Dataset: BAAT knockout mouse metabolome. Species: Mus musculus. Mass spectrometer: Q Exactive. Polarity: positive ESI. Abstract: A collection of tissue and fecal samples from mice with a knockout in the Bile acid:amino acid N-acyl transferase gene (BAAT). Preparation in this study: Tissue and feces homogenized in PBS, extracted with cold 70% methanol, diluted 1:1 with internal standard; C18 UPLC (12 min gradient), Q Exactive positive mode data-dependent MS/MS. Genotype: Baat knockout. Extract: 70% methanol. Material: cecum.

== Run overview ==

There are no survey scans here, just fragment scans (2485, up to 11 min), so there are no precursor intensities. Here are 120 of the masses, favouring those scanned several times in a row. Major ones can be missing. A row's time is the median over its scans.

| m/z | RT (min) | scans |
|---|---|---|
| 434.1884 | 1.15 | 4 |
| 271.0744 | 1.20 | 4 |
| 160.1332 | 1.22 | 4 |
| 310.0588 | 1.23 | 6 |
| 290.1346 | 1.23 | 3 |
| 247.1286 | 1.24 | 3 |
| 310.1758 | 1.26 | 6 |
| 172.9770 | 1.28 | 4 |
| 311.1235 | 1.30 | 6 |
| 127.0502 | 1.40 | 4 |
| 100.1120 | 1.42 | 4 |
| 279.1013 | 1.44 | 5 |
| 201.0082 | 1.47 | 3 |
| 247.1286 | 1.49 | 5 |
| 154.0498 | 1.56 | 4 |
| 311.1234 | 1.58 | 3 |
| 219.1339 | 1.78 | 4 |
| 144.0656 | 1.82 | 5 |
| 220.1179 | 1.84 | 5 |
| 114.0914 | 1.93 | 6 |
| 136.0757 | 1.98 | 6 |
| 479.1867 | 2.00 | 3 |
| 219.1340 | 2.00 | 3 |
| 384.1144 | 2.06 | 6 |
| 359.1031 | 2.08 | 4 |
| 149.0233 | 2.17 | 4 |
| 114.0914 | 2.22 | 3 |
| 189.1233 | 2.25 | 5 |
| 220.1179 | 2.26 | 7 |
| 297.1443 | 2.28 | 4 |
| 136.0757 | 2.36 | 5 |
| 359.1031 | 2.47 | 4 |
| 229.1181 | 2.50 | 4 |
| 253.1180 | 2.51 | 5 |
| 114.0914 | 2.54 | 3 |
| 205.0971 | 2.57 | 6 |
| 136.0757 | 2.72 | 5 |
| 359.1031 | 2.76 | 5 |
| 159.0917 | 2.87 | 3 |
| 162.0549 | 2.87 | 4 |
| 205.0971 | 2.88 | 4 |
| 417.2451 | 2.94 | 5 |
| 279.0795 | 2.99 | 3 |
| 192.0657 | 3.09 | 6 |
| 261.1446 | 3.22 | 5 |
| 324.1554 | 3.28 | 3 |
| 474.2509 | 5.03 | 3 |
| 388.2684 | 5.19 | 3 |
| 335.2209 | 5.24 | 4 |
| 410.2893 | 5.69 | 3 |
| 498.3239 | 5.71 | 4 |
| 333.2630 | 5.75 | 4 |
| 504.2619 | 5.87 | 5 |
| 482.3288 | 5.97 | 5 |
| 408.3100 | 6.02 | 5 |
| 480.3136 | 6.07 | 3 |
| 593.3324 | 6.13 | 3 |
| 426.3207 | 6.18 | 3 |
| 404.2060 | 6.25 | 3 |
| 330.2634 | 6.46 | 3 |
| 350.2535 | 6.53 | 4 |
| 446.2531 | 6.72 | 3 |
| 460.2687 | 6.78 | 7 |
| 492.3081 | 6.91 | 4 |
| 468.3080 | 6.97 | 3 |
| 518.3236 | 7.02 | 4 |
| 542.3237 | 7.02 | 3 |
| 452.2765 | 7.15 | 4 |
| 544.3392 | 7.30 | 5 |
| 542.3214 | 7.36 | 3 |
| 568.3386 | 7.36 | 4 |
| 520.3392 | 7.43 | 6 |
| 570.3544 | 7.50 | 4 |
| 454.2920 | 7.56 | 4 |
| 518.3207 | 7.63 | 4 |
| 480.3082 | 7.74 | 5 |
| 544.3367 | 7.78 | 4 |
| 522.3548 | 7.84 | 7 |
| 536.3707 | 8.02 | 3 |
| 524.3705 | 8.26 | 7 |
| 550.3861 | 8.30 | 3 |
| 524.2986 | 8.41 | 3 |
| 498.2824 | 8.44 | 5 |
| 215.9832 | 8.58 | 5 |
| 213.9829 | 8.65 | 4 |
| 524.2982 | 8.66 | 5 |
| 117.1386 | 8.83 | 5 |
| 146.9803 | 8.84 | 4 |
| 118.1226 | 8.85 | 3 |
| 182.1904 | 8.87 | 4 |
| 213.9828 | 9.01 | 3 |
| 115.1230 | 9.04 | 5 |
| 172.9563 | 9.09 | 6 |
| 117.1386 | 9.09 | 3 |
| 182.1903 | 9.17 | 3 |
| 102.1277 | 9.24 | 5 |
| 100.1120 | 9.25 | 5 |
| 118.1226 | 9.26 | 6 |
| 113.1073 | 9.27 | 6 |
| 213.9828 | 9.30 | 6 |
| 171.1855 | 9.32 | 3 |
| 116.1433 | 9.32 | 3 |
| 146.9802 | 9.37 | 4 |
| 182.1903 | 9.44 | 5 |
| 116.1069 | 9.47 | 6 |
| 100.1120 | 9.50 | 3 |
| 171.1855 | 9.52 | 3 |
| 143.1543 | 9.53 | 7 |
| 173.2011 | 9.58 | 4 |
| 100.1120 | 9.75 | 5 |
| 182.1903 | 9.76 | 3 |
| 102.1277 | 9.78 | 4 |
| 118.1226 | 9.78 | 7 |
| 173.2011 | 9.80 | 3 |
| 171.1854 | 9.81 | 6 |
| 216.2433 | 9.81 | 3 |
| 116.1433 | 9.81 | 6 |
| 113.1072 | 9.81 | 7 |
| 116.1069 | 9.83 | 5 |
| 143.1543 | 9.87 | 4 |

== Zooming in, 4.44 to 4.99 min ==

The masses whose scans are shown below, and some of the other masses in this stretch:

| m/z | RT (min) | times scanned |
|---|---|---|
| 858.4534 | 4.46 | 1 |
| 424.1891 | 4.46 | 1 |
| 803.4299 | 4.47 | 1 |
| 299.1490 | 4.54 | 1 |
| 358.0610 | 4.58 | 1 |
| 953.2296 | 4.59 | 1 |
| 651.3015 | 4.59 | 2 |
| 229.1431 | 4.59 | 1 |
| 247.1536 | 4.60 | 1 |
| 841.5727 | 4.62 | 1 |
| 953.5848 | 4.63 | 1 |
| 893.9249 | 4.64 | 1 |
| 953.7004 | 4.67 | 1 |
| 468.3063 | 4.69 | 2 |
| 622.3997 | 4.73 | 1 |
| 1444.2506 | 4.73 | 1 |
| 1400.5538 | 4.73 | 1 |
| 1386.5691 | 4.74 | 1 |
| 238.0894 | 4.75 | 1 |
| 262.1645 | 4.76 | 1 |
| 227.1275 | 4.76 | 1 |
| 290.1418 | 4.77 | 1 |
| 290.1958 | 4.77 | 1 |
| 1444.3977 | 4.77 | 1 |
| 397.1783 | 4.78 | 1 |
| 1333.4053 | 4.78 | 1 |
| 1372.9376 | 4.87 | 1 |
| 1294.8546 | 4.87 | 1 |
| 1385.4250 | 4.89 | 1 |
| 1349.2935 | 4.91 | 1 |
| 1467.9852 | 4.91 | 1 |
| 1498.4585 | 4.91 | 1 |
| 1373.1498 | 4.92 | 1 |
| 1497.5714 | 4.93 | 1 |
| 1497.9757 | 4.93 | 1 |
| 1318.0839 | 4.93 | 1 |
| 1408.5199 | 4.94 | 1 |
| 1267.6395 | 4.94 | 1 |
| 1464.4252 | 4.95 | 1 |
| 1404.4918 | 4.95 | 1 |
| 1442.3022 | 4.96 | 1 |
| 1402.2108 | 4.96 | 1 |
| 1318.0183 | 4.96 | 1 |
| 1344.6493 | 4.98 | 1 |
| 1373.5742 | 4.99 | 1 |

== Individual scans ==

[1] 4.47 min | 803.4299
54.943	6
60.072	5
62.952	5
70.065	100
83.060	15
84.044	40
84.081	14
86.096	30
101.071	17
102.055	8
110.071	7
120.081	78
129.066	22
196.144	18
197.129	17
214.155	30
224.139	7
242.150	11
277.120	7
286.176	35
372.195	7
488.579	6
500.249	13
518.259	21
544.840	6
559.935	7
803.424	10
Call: By mass alone: 129.066 C5H9N2O2+, 120.081 C8H10N+, 86.096 C5H12N+, 84.044 C4H6NO+, 70.065 C4H8N+.

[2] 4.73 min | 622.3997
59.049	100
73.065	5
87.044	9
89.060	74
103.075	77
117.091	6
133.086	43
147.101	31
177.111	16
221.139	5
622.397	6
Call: Tentatively COCCOCCOCCOCCOCCOCCOCCOCCOCCOCCOCCOCCOCCO (C27H56O14, [M+NH4]+). Likely class: Organooxygen compounds.
Candidates for C27H56O14 [M+NH4]+, with the chance of each:
COCCOCCOCCOCCOCCOCCOCCOCCOCCOCCOCCOCCOCCO (0.65)
something else (0.35)

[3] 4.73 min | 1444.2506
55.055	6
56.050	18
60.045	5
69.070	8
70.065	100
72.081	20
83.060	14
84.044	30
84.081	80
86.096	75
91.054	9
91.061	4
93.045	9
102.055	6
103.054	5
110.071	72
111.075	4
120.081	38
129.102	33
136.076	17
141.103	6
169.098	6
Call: By mass alone: 120.081 C8H10N+, 110.071 C5H8N3+, 86.096 C5H12N+, 84.081 C5H10N+, 70.065 C4H8N+.

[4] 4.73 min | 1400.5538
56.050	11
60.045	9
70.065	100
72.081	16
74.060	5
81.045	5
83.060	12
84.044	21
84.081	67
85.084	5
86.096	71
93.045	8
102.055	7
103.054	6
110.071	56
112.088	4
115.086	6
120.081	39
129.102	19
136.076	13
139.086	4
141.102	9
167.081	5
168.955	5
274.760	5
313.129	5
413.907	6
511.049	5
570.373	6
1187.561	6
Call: By mass alone: 120.081 C8H10N+, 110.071 C5H8N3+, 86.096 C5H12N+, 84.081 C5H10N+, 70.065 C4H8N+.

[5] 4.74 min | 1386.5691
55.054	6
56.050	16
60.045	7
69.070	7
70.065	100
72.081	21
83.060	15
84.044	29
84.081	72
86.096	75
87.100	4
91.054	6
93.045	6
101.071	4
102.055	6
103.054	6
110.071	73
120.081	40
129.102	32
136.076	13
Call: By mass alone: 120.081 C8H10N+, 110.071 C5H8N3+, 86.096 C5H12N+, 84.081 C5H10N+, 70.065 C4H8N+.

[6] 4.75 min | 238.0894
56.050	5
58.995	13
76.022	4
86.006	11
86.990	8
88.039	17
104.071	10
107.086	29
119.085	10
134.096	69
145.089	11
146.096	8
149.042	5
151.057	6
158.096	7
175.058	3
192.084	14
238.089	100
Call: Neutral losses: CH2O2 to 192.084. Tentatively 2-(3,4-dimethylphenyl)-1,3-thiazolidine-4-carboxylic acid, Cc1ccc(C2NC(C(=O)O)CS2)cc1C or a related isomer (C12H15NO2S, [M+H]+). Likely class: Carboxylic acids and derivatives.

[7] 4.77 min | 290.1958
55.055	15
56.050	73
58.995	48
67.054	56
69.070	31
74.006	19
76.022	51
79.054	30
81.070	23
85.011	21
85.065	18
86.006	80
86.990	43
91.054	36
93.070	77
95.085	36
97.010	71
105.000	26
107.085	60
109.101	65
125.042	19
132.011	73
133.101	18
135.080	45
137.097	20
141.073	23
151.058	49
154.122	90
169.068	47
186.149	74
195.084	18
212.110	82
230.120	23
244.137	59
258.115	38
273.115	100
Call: Composition C14H28NO5+; not identified further. A better scan would help confirm this.

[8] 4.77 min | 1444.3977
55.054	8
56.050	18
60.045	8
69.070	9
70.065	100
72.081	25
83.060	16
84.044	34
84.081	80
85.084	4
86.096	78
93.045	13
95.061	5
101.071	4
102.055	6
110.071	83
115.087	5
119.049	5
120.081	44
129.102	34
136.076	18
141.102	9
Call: By mass alone: 120.081 C8H10N+, 110.071 C5H8N3+, 86.096 C5H12N+, 84.081 C5H10N+, 70.065 C4H8N+.

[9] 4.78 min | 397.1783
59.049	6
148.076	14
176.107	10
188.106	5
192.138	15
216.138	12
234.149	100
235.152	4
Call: Tentative composition C19H29N2O5S+.

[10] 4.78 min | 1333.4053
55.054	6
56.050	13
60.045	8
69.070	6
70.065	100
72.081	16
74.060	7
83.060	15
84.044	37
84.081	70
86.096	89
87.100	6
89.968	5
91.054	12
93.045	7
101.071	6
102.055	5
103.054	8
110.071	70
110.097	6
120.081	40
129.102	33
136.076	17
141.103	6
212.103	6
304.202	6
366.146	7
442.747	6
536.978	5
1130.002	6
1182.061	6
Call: By mass alone: 120.081 C8H10N+, 110.071 C5H8N3+, 86.096 C5H12N+, 84.081 C5H10N+, 70.065 C4H8N+.

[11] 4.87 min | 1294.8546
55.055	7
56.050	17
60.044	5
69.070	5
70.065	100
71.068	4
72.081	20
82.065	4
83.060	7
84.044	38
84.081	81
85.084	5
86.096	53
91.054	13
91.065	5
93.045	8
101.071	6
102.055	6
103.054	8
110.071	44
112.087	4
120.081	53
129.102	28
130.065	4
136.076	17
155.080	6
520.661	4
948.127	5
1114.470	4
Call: By mass alone: 120.081 C8H10N+, 110.071 C5H8N3+, 86.096 C5H12N+, 84.081 C5H10N+, 70.065 C4H8N+.

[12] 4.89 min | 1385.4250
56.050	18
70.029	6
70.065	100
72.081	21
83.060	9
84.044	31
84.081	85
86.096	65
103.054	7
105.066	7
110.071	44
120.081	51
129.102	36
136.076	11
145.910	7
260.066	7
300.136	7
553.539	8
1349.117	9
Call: By mass alone: 120.081 C8H10N+, 110.071 C5H8N3+, 86.096 C5H12N+, 84.081 C5H10N+, 70.065 C4H8N+.

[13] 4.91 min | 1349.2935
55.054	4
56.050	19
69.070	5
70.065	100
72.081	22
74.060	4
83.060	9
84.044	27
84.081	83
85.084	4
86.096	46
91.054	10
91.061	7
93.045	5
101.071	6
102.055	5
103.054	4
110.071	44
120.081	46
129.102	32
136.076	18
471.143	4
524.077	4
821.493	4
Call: By mass alone: 120.081 C8H10N+, 110.071 C5H8N3+, 86.096 C5H12N+, 84.081 C5H10N+, 70.065 C4H8N+.

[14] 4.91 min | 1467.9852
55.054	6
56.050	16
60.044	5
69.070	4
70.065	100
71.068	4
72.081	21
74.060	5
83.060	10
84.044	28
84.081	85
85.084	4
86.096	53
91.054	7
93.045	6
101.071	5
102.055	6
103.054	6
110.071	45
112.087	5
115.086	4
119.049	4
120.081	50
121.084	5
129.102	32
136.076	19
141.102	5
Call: By mass alone: 120.081 C8H10N+, 110.071 C5H8N3+, 86.096 C5H12N+, 84.081 C5H10N+, 70.065 C4H8N+.

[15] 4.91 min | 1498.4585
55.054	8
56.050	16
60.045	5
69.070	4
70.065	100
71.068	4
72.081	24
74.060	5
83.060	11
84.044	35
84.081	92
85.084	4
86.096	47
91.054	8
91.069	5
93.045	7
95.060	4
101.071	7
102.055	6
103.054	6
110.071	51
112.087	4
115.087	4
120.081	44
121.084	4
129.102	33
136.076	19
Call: By mass alone: 120.081 C8H10N+, 110.071 C5H8N3+, 86.096 C5H12N+, 84.081 C5H10N+, 70.065 C4H8N+.

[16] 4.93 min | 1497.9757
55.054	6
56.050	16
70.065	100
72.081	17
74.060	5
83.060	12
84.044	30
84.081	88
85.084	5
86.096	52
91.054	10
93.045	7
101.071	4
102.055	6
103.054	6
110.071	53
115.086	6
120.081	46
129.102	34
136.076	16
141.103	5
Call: By mass alone: 120.081 C8H10N+, 110.071 C5H8N3+, 86.096 C5H12N+, 84.081 C5H10N+, 70.065 C4H8N+.

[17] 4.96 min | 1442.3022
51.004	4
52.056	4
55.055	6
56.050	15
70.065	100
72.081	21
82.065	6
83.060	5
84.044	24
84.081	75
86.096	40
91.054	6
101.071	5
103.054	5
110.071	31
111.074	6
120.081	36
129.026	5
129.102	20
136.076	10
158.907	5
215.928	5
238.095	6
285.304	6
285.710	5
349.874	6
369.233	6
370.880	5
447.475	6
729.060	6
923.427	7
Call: By mass alone: 120.081 C8H10N+, 110.071 C5H8N3+, 86.096 C5H12N+, 84.081 C5H10N+, 70.065 C4H8N+.

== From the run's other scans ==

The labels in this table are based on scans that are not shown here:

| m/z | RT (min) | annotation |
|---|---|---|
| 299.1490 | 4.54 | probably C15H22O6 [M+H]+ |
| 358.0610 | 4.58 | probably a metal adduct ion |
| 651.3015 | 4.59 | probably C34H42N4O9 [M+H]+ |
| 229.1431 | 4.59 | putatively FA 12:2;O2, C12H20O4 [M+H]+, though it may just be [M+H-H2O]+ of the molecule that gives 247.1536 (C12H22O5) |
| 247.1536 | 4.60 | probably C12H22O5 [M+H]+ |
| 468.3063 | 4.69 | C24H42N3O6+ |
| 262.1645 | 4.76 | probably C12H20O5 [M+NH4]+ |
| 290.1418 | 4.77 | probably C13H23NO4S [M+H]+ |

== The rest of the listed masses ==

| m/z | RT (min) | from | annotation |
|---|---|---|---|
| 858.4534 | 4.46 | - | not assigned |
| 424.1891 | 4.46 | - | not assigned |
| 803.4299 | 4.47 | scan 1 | not assigned |
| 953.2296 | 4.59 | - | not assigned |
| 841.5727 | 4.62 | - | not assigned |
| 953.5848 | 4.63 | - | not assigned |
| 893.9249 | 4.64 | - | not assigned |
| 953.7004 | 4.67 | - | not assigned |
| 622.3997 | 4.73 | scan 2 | tentatively COCCOCCOCCOCCOCCOCCOCCOCCOCCOCCOCCOCCOCCO, C27H56O14 [M+NH4]+, usually a lab contaminant |
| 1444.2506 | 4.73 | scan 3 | not assigned |
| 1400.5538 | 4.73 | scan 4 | not assigned |
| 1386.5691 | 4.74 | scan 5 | not assigned |
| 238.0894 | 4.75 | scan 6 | tentatively 2-(3,4-dimethylphenyl)-1,3-thiazolidine-4-carboxylic acid or an isomer, C12H15NO2S [M+H]+ |
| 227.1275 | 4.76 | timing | probably [M+H-H2O]+ of the molecule that gives 262.1645 (C12H20O5) |
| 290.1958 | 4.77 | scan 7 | probably C14H28NO5+ |
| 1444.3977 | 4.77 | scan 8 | not assigned |
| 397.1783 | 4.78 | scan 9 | tentatively C19H29N2O5S+ |
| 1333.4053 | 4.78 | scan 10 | not assigned |
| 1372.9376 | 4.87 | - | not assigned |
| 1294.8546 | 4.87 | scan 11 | not assigned |
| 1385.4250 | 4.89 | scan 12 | not assigned |
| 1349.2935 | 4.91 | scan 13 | not assigned |
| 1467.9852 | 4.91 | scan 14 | not assigned |
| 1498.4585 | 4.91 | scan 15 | not assigned |
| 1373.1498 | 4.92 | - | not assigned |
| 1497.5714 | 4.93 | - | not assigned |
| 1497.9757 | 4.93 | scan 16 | not assigned |
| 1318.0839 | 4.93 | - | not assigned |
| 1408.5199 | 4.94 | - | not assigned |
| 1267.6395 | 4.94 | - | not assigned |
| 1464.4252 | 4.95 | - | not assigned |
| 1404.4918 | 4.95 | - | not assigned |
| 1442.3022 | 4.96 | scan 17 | not assigned |
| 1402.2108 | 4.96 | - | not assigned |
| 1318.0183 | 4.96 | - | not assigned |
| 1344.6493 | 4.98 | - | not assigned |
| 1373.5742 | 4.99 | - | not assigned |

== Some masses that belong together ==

- At 4.76 min, 2 masses probably come from one molecule, C12H20O5: 262.1645 [M+NH4]+ and 227.1275 [M+H-H2O]+.